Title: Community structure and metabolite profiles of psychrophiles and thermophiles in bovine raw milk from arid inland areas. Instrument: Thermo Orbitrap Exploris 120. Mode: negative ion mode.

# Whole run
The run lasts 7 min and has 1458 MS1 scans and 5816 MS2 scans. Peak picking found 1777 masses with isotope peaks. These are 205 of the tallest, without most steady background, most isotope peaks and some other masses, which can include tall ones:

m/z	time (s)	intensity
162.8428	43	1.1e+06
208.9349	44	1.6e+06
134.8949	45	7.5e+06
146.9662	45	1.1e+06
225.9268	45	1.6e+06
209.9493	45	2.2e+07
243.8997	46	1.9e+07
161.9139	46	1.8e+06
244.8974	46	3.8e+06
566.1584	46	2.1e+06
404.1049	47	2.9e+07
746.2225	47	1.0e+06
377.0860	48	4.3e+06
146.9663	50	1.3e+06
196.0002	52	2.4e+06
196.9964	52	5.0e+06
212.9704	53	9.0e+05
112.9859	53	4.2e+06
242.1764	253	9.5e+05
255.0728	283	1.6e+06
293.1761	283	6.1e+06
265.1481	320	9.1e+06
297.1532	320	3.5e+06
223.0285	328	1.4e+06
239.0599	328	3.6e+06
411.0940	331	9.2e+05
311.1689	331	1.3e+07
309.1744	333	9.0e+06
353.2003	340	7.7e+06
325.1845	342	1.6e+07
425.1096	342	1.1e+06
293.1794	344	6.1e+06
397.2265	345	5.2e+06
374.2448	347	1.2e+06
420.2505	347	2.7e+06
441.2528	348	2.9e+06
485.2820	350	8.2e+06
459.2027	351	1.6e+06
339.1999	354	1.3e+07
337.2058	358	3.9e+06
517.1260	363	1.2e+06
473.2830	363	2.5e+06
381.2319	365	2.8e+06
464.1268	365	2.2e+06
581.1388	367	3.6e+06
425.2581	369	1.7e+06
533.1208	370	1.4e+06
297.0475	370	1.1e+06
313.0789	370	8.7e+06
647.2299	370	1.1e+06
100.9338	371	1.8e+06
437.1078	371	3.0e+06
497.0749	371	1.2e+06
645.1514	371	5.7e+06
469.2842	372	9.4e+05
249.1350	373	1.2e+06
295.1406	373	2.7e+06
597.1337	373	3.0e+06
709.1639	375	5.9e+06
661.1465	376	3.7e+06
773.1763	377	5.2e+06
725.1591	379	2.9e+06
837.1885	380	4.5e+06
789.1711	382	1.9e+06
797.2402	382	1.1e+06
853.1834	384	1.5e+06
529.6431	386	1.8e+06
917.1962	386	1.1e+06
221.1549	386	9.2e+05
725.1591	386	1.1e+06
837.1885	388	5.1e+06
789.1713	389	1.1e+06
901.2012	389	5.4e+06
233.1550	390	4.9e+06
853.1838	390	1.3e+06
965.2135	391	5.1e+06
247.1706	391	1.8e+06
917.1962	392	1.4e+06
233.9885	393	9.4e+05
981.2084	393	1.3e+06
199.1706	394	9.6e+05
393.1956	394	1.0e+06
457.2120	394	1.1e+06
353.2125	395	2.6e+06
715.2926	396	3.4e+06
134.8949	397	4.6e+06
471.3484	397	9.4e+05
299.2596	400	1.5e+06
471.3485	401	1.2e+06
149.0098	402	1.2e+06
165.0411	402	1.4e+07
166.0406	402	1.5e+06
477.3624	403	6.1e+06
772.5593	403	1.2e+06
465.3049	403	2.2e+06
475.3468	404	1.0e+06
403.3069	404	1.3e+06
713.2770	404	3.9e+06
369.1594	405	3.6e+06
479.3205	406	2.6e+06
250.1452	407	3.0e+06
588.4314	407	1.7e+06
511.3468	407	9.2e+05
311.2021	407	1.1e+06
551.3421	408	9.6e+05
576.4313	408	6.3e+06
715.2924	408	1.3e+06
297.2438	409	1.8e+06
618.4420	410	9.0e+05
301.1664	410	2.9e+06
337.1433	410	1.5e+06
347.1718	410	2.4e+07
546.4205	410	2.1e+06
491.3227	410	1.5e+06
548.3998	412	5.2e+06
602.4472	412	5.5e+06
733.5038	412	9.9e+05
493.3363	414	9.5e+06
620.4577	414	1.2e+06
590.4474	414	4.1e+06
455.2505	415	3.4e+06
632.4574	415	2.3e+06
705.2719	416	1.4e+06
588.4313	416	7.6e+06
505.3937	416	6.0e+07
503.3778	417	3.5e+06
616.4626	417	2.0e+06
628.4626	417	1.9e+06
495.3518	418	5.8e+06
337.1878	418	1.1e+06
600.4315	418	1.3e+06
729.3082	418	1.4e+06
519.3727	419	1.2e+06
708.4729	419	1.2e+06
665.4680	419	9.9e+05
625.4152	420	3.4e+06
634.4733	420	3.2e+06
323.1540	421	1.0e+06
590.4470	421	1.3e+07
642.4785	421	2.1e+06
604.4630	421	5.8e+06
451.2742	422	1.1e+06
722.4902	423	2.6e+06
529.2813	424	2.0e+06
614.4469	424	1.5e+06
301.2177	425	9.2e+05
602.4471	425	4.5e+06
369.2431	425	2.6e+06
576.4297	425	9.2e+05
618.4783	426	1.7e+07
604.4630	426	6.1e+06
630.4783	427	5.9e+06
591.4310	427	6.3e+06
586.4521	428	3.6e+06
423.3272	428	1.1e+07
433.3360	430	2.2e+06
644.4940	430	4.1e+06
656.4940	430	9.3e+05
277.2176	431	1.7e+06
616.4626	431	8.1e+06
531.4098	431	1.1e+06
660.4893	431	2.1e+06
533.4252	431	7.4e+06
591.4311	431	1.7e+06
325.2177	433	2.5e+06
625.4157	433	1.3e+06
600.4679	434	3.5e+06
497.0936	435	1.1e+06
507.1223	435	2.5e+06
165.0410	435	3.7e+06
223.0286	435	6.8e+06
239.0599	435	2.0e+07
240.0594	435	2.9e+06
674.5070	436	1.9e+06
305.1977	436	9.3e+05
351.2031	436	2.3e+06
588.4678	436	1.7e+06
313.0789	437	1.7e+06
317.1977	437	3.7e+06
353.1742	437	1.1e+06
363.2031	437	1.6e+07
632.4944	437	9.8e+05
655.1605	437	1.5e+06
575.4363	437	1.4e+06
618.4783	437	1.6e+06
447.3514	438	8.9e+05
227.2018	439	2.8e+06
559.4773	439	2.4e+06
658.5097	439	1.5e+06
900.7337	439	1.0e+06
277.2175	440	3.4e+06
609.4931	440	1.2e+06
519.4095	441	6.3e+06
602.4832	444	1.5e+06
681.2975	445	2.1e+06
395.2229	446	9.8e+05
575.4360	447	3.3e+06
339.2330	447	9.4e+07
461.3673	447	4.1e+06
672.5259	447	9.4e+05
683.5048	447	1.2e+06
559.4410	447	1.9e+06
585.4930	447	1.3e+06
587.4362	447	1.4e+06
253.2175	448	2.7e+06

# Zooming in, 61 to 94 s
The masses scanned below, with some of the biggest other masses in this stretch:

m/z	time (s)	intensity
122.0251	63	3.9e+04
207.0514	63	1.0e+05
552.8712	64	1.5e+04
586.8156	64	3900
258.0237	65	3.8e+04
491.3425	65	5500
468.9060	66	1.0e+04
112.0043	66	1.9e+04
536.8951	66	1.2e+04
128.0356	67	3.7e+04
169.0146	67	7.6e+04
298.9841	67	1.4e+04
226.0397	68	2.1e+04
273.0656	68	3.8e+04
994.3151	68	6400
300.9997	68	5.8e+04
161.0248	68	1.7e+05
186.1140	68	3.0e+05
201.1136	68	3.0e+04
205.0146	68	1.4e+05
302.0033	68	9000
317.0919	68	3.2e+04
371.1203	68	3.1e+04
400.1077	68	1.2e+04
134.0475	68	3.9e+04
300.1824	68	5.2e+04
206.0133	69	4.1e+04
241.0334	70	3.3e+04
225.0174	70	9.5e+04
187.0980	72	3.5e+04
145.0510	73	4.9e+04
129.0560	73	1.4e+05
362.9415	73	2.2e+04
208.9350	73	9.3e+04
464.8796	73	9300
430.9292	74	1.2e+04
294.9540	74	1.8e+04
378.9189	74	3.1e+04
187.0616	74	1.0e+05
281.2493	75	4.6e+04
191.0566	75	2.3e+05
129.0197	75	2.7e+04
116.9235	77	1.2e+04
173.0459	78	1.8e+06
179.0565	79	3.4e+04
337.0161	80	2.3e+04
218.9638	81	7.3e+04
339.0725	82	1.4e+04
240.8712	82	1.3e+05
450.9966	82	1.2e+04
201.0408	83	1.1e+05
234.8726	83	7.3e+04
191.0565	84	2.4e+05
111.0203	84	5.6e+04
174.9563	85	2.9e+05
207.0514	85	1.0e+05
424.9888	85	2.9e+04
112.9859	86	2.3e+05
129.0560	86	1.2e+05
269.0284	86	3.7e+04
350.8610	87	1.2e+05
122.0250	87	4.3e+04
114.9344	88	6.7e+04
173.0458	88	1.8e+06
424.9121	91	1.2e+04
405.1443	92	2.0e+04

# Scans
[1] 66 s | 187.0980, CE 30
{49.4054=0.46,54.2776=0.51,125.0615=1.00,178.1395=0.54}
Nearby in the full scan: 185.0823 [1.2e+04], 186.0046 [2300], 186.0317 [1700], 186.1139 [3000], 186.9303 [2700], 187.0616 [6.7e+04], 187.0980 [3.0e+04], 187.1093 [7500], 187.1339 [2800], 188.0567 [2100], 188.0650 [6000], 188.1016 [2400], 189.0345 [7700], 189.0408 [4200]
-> Ion formula C9H15O4-; adduct and structure open. A better scan would help confirm this. Some main peaks are unassigned, so the spectrum may be mixed. The spectrum may be mixed.

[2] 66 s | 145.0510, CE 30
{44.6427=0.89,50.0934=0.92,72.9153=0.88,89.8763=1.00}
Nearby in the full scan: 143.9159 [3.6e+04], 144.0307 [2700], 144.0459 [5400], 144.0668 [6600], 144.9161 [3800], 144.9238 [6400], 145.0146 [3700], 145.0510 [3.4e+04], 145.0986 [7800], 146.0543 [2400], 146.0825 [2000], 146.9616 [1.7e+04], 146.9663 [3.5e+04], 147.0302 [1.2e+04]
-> Ion formula C6H9O4-; adduct and structure open. A better scan would help confirm this. Some main peaks are unassigned, so the spectrum may be mixed.

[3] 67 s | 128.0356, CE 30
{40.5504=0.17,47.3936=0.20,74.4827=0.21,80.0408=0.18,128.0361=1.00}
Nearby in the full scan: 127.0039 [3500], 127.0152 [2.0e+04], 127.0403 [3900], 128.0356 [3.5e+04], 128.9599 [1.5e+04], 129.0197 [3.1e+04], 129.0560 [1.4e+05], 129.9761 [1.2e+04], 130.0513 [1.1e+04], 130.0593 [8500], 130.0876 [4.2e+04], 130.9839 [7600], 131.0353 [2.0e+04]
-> Ion formula C5H6NO3-; adduct and structure open. A better scan would help confirm this.

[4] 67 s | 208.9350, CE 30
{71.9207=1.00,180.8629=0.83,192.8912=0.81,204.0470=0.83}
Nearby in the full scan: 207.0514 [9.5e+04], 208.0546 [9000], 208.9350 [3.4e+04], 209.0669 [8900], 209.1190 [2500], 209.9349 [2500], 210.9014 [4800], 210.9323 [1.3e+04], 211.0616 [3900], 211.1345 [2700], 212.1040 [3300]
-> Likely inorganic or metal-containing ion. (p = 0.65)

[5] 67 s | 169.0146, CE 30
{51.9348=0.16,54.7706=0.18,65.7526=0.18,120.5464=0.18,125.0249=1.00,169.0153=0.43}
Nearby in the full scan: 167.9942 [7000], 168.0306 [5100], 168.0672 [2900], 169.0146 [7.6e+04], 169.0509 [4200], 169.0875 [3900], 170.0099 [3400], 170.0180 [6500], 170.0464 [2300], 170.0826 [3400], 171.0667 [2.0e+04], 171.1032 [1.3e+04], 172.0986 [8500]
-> Ion formula C7H5O5-; adduct and structure open. A better scan would help confirm this. (p = 0.98).
Annotated peaks:
  m/z 125.0249 C6H5O3-
  m/z 169.0153 C7H5O5- (precursor)

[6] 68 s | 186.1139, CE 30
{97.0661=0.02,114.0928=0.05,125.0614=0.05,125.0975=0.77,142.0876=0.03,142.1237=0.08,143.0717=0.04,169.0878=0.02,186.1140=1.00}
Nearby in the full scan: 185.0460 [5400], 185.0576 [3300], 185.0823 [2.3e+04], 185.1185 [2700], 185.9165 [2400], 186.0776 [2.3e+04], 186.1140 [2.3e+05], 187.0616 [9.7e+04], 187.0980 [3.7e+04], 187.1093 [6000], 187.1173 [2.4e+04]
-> Tentatively 9-amino-9-oxononanoic acid, NC(=O)CCCCCCCC(=O)O (C9H17NO3, [M-H]-). (p = 0.59).
Annotated peaks:
  m/z 114.0928 C6H12NO-
  m/z 125.0614 C7H9O2-
  m/z 125.0975 C8H13O-
  m/z 142.0876 C7H12NO2-
  m/z 142.1237 C8H16NO-
  m/z 143.0717 C7H11O3-
  m/z 186.1140 C9H16NO3- (precursor)
Possible structures for C9H17NO3 [M-H]- (probability):
  9-amino-9-oxononanoic acid, NC(=O)CCCCCCCC(=O)O (59%)
  8-amino-2-methyl-8-oxooctanoic acid, CC(CCCCCC(N)=O)C(=O)O (4%)
  not listed (37%)

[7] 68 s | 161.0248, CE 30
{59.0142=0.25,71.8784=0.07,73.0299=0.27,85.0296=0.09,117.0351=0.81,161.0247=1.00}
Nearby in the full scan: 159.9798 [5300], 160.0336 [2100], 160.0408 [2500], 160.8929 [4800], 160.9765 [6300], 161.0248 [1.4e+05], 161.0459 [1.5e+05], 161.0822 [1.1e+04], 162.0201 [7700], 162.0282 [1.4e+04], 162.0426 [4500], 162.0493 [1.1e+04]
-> C9H5O3-; most likely C9H6O3 as [M-H]-. No structure assigned. (p = 0.97).
Annotated peaks:
  m/z 117.0351 C8H5O-
  m/z 161.0247 C9H5O3- (precursor)
Possible structures for C9H6O3 [M-H]- (probability):
  4-Hydroxycoumarin, O=c1cc(O)c2ccccc2o1 (40%)
  3-hydroxycumarine, O=c1oc2ccccc2cc1O (11%)
  8-oxobicyclo[4.2.0]octa-1(6),2,4-triene-3-carboxylic acid, O=C(O)c1ccc2c(c1)C(=O)C2 (6%)
  not listed (43%)

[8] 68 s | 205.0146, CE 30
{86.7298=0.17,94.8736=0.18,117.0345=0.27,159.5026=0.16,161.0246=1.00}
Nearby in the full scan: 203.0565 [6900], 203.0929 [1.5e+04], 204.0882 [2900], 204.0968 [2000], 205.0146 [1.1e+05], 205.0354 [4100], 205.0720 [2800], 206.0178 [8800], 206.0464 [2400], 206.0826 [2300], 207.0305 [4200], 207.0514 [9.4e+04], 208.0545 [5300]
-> C10H5O5-; most likely C10H6O5 as [M-H]-. No structure assigned. (p = 0.85).
Annotated peaks:
  m/z 117.0345 C8H5O-
  m/z 161.0246 C9H5O3-
Possible structures for C10H6O5 [M-H]- (probability):
  7-Hydroxycoumarin-3-carboxylic acid, O=C(O)c1cc2ccc(O)cc2oc1=O (28%)
  O=C(O)c1cc(=O)c2cccc(O)c2o1 (9%)
  (2-oxochromen-7-yl) hydrogen carbonate, O=C(O)Oc1ccc2ccc(=O)oc2c1 (6%)
  not listed (57%)

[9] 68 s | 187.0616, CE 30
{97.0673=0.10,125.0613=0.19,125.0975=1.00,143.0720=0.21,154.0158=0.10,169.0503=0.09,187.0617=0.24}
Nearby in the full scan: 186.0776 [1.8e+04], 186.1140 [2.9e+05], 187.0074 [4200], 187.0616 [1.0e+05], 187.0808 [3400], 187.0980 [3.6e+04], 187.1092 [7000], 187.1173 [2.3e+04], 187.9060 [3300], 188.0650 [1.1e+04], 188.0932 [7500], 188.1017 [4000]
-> C8H11O5-; most likely C8H12O5 as [M-H]-. No structure assigned.

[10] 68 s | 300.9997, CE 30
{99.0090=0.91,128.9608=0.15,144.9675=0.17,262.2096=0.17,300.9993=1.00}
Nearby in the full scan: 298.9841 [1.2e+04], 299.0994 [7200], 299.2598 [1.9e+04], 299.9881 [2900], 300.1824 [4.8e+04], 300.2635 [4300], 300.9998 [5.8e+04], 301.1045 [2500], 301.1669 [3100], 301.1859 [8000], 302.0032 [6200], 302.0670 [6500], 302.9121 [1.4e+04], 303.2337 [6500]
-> Tentative composition C14H5O8-.

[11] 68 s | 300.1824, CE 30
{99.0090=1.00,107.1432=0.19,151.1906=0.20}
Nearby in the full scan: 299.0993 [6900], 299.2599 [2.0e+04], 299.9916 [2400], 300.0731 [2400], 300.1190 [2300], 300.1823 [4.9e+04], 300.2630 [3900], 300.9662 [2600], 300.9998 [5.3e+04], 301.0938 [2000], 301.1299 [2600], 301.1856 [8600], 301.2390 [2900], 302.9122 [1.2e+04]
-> C15H26NO5-; most likely C15H27NO5 as [M-H]-. No structure assigned. (p = 0.76).
Annotated peaks:
  m/z 99.0090 C4H3O3-

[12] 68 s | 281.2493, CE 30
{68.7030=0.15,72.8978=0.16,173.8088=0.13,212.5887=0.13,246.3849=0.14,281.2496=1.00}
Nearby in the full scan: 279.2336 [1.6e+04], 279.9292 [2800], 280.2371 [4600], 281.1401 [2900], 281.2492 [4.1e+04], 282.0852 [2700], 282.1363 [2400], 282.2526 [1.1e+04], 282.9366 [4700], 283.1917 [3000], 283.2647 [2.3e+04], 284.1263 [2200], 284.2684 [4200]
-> Ion formula C18H33O2-; adduct and structure open. A better scan would help confirm this.

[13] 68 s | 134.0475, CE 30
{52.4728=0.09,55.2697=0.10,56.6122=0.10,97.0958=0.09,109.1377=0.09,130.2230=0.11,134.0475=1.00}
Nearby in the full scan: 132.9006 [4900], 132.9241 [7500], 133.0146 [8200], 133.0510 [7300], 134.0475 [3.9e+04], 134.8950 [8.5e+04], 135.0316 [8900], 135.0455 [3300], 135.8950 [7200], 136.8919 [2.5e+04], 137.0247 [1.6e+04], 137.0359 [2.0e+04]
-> Ion formula C5H4N5-; adduct and structure open. A better scan would help confirm this.

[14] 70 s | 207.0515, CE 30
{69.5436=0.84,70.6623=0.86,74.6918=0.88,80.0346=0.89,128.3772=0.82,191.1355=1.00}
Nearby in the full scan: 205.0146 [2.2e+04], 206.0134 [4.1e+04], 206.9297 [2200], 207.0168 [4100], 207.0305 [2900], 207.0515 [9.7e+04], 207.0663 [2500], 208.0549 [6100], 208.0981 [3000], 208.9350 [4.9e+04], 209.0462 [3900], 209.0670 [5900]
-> Ion formula C7H11O7-; adduct and structure open. A better scan would help confirm this. Some main peaks are unassigned, so the spectrum may be mixed.

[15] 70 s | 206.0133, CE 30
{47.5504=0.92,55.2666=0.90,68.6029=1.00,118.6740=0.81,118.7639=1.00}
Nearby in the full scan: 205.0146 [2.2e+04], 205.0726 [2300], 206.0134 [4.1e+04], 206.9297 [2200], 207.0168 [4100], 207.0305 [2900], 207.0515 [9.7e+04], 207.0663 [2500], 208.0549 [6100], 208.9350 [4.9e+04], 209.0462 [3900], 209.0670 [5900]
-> Ion formula C6H8NO5S-; adduct and structure open. A better scan would help confirm this. Some main peaks are unassigned, so the spectrum may be mixed.

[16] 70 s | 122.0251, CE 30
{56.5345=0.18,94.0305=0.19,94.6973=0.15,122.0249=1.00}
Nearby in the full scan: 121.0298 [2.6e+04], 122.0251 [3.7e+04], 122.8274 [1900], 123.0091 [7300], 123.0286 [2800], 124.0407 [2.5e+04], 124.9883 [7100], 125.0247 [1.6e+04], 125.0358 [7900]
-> Ion formula C6H4NO2-; adduct and structure open. A better scan would help confirm this.

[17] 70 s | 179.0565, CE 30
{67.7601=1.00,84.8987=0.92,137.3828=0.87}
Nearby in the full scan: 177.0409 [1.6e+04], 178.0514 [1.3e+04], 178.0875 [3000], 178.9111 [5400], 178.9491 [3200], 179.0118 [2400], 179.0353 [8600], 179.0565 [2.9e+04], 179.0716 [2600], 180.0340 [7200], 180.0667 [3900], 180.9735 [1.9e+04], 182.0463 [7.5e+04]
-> Ion formula C6H11O6-; adduct and structure open. A better scan would help confirm this. Some main peaks are unassigned, so the spectrum may be mixed.

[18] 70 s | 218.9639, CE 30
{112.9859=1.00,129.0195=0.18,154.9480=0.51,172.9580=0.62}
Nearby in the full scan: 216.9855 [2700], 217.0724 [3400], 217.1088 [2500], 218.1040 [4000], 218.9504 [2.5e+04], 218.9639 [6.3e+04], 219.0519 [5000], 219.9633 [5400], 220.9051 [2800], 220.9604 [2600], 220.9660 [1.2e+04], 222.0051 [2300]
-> Likely inorganic or metal-containing ion. (p = 0.80)

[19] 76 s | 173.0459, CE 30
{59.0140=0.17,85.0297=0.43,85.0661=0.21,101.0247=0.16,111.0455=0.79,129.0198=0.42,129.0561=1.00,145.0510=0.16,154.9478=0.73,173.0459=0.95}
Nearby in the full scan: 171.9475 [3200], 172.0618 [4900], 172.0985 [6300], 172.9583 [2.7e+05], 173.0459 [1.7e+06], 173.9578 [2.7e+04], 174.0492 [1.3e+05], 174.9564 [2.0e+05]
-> C7H9O5-; most likely C7H10O5 as [M-H]-. No structure assigned. (p = 0.99).
Annotated peaks:
  m/z 59.0140 C2H3O2-
  m/z 85.0297 C4H5O2-
  m/z 85.0661 C5H9O-
  m/z 101.0247 C4H5O3-
  m/z 111.0455 C6H7O2-
  m/z 129.0198 C5H5O4-
  m/z 129.0561 C6H9O3-
  m/z 145.0510 C6H9O4-
  m/z 173.0459 C7H9O5- (precursor)
Possible structures for C7H10O5 [M-H]- (probability):
  2-Oxoheptanedioic acid, O=C(O)CCCCC(=O)C(=O)O (30%)
  C=C(C(=O)O)C(O)CCC(=O)O (in silico) (5%)
  2-(2-oxoethyl)pentanedioic acid, O=CCC(CCC(=O)O)C(=O)O (4%)
  O=C(O)CCC1OC(=O)CC1O (in silico) (3%)
  not listed (58%)

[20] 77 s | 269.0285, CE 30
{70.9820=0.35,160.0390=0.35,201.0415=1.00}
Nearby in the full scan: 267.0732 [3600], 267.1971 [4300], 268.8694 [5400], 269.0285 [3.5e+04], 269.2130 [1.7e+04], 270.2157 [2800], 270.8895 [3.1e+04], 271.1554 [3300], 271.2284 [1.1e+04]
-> Ion formula C9H10NaO8-; adduct and structure open. This ion alone may not settle the call. (p = 0.93).
Annotated peaks:
  m/z 201.0415 C8H9O6-

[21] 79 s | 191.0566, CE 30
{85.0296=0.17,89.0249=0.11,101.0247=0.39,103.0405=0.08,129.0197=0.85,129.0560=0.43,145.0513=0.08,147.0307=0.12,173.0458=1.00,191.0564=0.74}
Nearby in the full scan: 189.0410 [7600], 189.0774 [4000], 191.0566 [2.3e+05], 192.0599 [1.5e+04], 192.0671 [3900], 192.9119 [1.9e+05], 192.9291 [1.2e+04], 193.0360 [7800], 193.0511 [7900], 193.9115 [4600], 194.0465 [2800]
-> Ion formula C7H11O6-; adduct and structure open. (p = 1.00).
Annotated peaks:
  m/z 85.0296 C4H5O2-
  m/z 89.0249 C3H5O3-
  m/z 101.0247 C4H5O3-
  m/z 103.0405 C4H7O3-
  m/z 129.0197 C5H5O4-
  m/z 129.0560 C6H9O3-
  m/z 145.0513 C6H9O4-
  m/z 147.0307 C5H7O5-
  m/z 173.0458 C7H9O5-
  m/z 191.0564 C7H11O6- (precursor)

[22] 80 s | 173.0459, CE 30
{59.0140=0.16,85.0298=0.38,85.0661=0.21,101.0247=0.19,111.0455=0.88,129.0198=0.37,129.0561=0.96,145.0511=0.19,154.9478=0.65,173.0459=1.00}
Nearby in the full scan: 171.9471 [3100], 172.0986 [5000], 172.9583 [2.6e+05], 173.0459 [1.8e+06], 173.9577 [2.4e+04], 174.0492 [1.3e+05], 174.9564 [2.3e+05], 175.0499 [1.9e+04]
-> C7H9O5-; most likely C7H10O5 as [M-H]-. No structure assigned. (p = 0.99).
Annotated peaks:
  m/z 59.0140 C2H3O2-
  m/z 85.0298 C4H5O2-
  m/z 85.0661 C5H9O-
  m/z 101.0247 C4H5O3-
  m/z 111.0455 C6H7O2-
  m/z 129.0198 C5H5O4-
  m/z 129.0561 C6H9O3-
  m/z 145.0511 C6H9O4-
  m/z 173.0459 C7H9O5- (precursor)
Possible structures for C7H10O5 [M-H]- (probability):
  2-Oxoheptanedioic acid, O=C(O)CCCCC(=O)C(=O)O (30%)
  C=C(C(=O)O)C(O)CCC(=O)O (in silico) (5%)
  2-(2-oxoethyl)pentanedioic acid, O=CCC(CCC(=O)O)C(=O)O (4%)
  O=C(O)CCC1OC(=O)CC1O (in silico) (3%)
  not listed (58%)

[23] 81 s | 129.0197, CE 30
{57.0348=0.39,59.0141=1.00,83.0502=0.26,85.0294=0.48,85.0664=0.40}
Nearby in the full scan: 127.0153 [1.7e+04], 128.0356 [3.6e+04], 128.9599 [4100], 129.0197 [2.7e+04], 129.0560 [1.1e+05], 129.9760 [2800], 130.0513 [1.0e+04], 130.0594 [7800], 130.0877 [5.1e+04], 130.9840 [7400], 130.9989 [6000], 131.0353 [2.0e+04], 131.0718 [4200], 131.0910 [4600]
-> C5H5O4-; most likely C5H6O4 as [M-H]-. No structure assigned. (p = 0.97).
Annotated peaks:
  m/z 57.0348 C3H5O-
  m/z 59.0141 C2H3O2-
  m/z 85.0294 C4H5O2-
Possible structures for C5H6O4 [M-H]- (probability):
  Itaconic acid, C=C(CC(=O)O)C(=O)O (19%)
  Acetylpyruvic acid, CC(=O)CC(=O)C(=O)O (9%)
  3-hydroxy-3-methyloxolane-2,5-dione, CC1(O)CC(=O)OC1=O (4%)
  O=C1CCC(C(=O)O)O1 (4%)
  not listed (64%)

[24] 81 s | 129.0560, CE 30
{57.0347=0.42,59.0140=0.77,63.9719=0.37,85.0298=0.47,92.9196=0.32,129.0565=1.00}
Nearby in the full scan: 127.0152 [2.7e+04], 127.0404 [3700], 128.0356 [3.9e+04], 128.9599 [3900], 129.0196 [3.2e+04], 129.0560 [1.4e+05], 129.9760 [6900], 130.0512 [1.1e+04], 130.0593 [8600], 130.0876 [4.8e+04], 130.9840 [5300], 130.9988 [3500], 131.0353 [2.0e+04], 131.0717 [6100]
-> C6H9O3-; most likely C6H10O3 as [M-H]-. No structure assigned. (p = 0.98).
Annotated peaks:
  m/z 57.0347 C3H5O-
  m/z 59.0140 C2H3O2-
  m/z 85.0298 C4H5O2-
  m/z 129.0565 C6H9O3- (precursor)
Possible structures for C6H10O3 [M-H]- (probability):
  4-Acetylbutyric acid, CC(=O)CCCC(=O)O (24%)
  3-hydroxy-4-methyloxolane-2-carbaldehyde, CC1COC(C=O)C1O (7%)
  3-hydroxy-3-methylpentanedial, CC(O)(CC=O)CC=O (5%)
  4,5-dimethyl-2,5-dihydrofuran-2,3-diol, CC1=C(O)C(O)OC1C (3%)
  not listed (61%)

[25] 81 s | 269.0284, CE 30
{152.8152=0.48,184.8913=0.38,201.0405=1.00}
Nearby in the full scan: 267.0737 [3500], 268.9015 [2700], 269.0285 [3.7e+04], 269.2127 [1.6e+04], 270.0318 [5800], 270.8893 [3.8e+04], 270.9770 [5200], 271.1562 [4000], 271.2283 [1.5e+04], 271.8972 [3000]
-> Ion formula C9H10NaO8-; adduct and structure open. This ion alone may not settle the call. (p = 0.90).
Annotated peaks:
  m/z 201.0405 C8H9O6-

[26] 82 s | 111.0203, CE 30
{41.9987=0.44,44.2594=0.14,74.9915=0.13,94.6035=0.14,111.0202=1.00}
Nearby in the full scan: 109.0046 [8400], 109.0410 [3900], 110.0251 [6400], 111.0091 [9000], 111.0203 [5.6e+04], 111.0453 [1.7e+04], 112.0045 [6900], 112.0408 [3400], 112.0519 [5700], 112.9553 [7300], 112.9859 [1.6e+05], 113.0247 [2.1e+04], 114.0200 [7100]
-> C4H3N2O2-; most likely C4H4N2O2 as [M-H]-. No structure assigned. (p = 0.77).
Annotated peaks:
  m/z 41.9987 CNO-
  m/z 111.0202 C4H3N2O2- (precursor)

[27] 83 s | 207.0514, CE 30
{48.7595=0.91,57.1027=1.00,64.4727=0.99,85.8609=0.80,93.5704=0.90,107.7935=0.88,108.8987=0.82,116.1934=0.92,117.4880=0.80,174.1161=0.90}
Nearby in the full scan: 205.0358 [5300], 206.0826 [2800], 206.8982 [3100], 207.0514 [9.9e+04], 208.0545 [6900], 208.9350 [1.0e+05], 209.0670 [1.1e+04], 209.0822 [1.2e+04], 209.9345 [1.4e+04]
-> Ion formula C7H11O7-; adduct and structure open. A better scan would help confirm this. Some main peaks are unassigned, so the spectrum may be mixed.

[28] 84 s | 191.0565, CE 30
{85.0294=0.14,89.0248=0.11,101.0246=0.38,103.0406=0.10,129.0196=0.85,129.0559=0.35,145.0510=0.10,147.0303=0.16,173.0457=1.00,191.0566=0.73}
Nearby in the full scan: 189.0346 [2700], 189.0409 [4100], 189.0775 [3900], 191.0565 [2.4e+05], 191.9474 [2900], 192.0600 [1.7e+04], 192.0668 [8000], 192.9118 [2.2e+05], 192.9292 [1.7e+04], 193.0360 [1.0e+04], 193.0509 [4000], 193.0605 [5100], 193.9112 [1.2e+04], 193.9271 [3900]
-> Ion formula C7H11O6-; adduct and structure open. (p = 1.00).
Annotated peaks:
  m/z 85.0294 C4H5O2-
  m/z 89.0248 C3H5O3-
  m/z 101.0246 C4H5O3-
  m/z 103.0406 C4H7O3-
  m/z 129.0196 C5H5O4-
  m/z 129.0559 C6H9O3-
  m/z 145.0510 C6H9O4-
  m/z 147.0303 C5H7O5-
  m/z 173.0457 C7H9O5-
  m/z 191.0566 C7H11O6- (precursor)

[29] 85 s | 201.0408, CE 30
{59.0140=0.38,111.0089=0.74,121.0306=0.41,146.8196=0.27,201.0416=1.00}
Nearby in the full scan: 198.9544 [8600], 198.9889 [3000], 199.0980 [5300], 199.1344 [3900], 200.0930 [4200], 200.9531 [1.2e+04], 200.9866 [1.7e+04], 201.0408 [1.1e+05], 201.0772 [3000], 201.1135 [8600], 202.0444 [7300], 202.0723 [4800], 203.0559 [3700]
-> Ion formula C8H9O6-; adduct and structure open. (p = 0.99).
Annotated peaks:
  m/z 59.0140 C2H3O2-
  m/z 111.0089 C5H3O3-
  m/z 121.0306 C7H5O2-
  m/z 201.0416 C8H9O6- (precursor)

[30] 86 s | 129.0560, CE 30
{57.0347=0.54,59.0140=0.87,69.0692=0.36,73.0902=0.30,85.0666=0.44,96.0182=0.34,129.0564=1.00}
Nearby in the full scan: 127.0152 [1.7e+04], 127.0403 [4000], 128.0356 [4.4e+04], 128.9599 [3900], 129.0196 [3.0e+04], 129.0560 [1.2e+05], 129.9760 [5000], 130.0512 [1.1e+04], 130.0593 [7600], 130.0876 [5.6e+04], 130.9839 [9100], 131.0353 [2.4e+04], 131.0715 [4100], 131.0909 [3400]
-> C6H9O3-; most likely C6H10O3 as [M-H]-. No structure assigned. (p = 0.94).
Annotated peaks:
  m/z 57.0347 C3H5O-
  m/z 59.0140 C2H3O2-
  m/z 85.0666 C5H9O-
  m/z 129.0564 C6H9O3- (precursor)

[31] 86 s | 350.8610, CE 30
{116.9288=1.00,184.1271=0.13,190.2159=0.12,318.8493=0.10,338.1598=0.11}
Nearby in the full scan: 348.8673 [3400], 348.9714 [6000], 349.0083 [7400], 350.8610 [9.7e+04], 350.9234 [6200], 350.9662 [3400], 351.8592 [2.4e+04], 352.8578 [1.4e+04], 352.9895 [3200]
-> Likely inorganic or metal-containing ion. A better scan would help confirm this. (p = 0.78)

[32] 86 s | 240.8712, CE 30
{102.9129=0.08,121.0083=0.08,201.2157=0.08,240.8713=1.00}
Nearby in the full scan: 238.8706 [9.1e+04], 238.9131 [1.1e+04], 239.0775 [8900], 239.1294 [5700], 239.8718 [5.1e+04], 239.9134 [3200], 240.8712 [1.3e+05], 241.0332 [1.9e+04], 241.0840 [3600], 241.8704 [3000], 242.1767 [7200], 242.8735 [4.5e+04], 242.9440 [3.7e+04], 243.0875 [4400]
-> Likely inorganic or metal-containing ion. A better scan would help confirm this. (p = 0.78)

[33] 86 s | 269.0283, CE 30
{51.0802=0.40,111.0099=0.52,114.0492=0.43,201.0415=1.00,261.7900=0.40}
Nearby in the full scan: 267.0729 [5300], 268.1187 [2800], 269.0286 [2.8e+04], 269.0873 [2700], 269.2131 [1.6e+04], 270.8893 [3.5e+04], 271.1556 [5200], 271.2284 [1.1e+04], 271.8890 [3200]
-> Ion formula C9H10NaO8-; adduct and structure open. This ion alone may not settle the call. (p = 0.95).
Annotated peaks:
  m/z 111.0099 C5H3O3-
  m/z 201.0415 C8H9O6-

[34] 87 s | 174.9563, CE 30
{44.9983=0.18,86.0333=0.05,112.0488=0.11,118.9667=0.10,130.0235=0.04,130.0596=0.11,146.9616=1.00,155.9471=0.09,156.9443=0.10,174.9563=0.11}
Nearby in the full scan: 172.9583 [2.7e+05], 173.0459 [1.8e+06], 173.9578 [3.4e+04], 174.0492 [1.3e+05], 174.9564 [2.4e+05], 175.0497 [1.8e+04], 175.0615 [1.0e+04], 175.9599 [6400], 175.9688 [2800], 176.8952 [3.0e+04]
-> Likely inorganic or metal-containing ion. A better scan would help confirm this. (p = 0.78)

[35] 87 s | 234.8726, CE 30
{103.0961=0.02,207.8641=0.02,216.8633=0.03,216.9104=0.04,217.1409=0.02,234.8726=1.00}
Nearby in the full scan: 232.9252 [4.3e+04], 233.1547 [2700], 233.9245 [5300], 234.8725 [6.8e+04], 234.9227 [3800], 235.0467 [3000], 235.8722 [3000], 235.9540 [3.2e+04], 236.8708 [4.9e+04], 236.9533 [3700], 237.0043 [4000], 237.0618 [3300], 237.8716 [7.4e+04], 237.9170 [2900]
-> Likely inorganic or metal-containing ion. (p = 0.65)

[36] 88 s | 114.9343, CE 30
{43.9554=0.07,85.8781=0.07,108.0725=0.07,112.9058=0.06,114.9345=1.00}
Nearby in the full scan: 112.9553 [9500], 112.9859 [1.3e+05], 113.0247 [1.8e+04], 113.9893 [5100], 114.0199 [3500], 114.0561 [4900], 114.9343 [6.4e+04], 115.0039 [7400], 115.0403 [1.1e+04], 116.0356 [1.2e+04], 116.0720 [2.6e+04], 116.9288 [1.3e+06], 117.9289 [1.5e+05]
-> Likely inorganic or metal-containing ion. (p = 0.65)

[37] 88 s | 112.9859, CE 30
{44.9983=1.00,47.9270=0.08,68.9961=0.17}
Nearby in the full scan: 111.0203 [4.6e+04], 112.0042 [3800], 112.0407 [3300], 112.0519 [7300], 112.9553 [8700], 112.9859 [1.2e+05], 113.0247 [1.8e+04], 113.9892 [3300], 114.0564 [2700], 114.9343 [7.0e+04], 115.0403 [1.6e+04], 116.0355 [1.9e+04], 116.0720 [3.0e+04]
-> C2F3O2-; most likely C2HF3O2 as [M-H]-. No structure assigned. Some main peaks are unassigned, so the spectrum may be mixed.

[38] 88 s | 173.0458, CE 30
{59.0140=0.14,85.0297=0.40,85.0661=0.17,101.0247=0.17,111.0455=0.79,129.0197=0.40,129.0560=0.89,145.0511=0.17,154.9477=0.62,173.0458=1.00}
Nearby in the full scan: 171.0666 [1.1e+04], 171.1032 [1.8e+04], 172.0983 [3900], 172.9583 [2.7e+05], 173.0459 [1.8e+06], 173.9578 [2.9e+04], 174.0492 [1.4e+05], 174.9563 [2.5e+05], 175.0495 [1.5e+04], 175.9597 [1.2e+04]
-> C7H9O5-; most likely C7H10O5 as [M-H]-. No structure assigned. (p = 0.99).
Annotated peaks:
  m/z 59.0140 C2H3O2-
  m/z 85.0297 C4H5O2-
  m/z 85.0661 C5H9O-
  m/z 101.0247 C4H5O3-
  m/z 111.0455 C6H7O2-
  m/z 129.0197 C5H5O4-
  m/z 129.0560 C6H9O3-
  m/z 145.0511 C6H9O4-
  m/z 173.0458 C7H9O5- (precursor)
Possible structures for C7H10O5 [M-H]- (probability):
  2-Oxoheptanedioic acid, O=C(O)CCCCC(=O)C(=O)O (30%)
  C=C(C(=O)O)C(O)CCC(=O)O (in silico) (5%)
  2-(2-oxoethyl)pentanedioic acid, O=CCC(CCC(=O)O)C(=O)O (4%)
  O=C(O)CCC1OC(=O)CC1O (in silico) (3%)
  not listed (58%)

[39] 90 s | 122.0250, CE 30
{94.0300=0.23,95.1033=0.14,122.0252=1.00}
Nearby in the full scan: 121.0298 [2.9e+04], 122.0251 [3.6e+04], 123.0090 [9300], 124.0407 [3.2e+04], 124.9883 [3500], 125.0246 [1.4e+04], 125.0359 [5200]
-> C6H4NO2-; most likely C6H5NO2 as [M-H]-. No structure assigned. A better scan would help confirm this. (p = 0.85).
Annotated peaks:
  m/z 94.0300 C5H4NO-
  m/z 122.0252 C6H4NO2- (precursor)
Possible structures for C6H5NO2 [M-H]- (probability):
  5-iminocyclohex-3-ene-1,2-dione, N=C1C=CC(=O)C(=O)C1 (14%)
  5-hydroxypyridine-2-carbaldehyde, O=Cc1ccc(O)cn1 (4%)
  not listed (82%)

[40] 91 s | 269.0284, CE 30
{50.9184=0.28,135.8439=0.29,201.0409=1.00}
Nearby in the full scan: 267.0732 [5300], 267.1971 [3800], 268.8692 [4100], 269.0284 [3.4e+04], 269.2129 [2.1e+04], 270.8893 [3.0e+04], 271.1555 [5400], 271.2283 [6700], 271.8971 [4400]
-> Ion formula C9H10NaO8-; adduct and structure open. This ion alone may not settle the call. (p = 0.92).
Annotated peaks:
  m/z 201.0409 C8H9O6-

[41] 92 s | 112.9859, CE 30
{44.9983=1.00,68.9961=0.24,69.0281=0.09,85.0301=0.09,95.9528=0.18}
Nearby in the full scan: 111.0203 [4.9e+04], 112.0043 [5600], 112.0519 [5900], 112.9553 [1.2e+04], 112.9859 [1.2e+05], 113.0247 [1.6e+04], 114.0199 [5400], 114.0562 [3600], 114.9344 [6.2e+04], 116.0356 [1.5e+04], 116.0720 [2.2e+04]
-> Ion formula C2F3O2-; adduct and structure open. Some main peaks are unassigned, so the spectrum may be mixed.

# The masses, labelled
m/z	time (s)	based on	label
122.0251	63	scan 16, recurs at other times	probably C6H4NO2- (perhaps background, or a peak's tail)
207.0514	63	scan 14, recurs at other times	probably C7H11O7- (the spectrum may be mixed) (perhaps background, or a peak's tail)
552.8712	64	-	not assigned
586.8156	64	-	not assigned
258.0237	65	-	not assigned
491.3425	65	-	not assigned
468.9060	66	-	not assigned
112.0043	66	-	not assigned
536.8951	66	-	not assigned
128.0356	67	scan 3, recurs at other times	probably C5H6NO3- (perhaps background, or a peak's tail)
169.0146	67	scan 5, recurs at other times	probably C7H5O5- (perhaps background, or a peak's tail)
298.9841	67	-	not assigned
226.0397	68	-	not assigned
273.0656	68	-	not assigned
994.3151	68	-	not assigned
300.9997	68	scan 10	tentatively C14H5O8-
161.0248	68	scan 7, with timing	C9H5O3-, probably an in-source fragment of the molecule that gives 205.0146 (C10H6O5)
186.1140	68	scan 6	tentatively 9-amino-9-oxononanoic acid, C9H17NO3 [M-H]-
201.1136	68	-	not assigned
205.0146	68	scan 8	probably C10H6O5 [M-H]-
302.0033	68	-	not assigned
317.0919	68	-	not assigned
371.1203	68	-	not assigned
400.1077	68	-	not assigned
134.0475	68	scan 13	probably C5H4N5-
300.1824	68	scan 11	probably C15H27NO5 [M-H]-
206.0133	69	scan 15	probably C6H8NO5S- (the spectrum may be mixed)
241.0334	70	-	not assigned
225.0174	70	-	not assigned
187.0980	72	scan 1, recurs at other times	probably C9H15O4- (the spectrum may be mixed) (perhaps background, or a peak's tail)
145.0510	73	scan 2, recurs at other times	probably C6H9O4- (the spectrum may be mixed) (perhaps background, or a peak's tail)
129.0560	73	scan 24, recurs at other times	probably C6H10O3 [M-H]- (perhaps background, or a peak's tail)
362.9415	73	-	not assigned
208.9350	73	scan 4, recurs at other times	probably an inorganic or metal-containing ion (perhaps background, or a peak's tail)
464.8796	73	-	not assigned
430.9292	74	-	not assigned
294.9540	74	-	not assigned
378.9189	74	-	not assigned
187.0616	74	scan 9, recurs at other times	probably C8H12O5 [M-H]- (perhaps background, or a peak's tail)
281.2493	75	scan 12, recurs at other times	probably C18H33O2- (perhaps background, or a peak's tail)
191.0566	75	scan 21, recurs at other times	C7H11O6- (perhaps background, or a peak's tail)
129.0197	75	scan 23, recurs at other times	probably C5H6O4 [M-H]- (perhaps background, or a peak's tail)
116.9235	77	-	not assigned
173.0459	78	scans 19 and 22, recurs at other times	probably C7H10O5 [M-H]- (perhaps background, or a peak's tail)
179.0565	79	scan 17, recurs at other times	probably C6H11O6- (the spectrum may be mixed) (perhaps background, or a peak's tail)
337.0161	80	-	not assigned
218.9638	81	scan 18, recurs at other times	probably an inorganic or metal-containing ion (perhaps background, or a peak's tail)
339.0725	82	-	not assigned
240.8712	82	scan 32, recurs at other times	probably an inorganic or metal-containing ion (perhaps background, or a peak's tail)
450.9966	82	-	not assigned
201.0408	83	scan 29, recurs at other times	C8H9O6- (perhaps background, or a peak's tail)
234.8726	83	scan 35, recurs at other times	probably an inorganic or metal-containing ion (perhaps background, or a peak's tail)
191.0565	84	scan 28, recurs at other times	C7H11O6- (perhaps background, or a peak's tail)
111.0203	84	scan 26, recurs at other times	probably C4H4N2O2 [M-H]- (perhaps background, or a peak's tail)
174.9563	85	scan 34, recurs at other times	probably an inorganic or metal-containing ion (perhaps background, or a peak's tail)
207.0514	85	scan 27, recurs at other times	probably C7H11O7- (the spectrum may be mixed) (perhaps background, or a peak's tail)
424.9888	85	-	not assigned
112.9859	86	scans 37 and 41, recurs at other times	probably C2HF3O2 [M-H]- (the spectrum may be mixed) (perhaps background, or a peak's tail)
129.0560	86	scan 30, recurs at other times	probably C6H10O3 [M-H]- (perhaps background, or a peak's tail)
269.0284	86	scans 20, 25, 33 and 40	probably C9H10NaO8-
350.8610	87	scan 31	probably an inorganic or metal-containing ion
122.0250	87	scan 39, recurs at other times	probably C6H5NO2 [M-H]- (perhaps background, or a peak's tail)
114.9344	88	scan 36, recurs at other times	probably an inorganic or metal-containing ion (perhaps background, or a peak's tail)
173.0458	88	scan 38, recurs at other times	probably C7H10O5 [M-H]- (perhaps background, or a peak's tail)
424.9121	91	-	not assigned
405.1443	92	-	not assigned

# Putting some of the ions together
- At 68 s, 2 masses probably come from one molecule, C10H6O5: 205.0146 [M-H]- and 161.0248 fragment.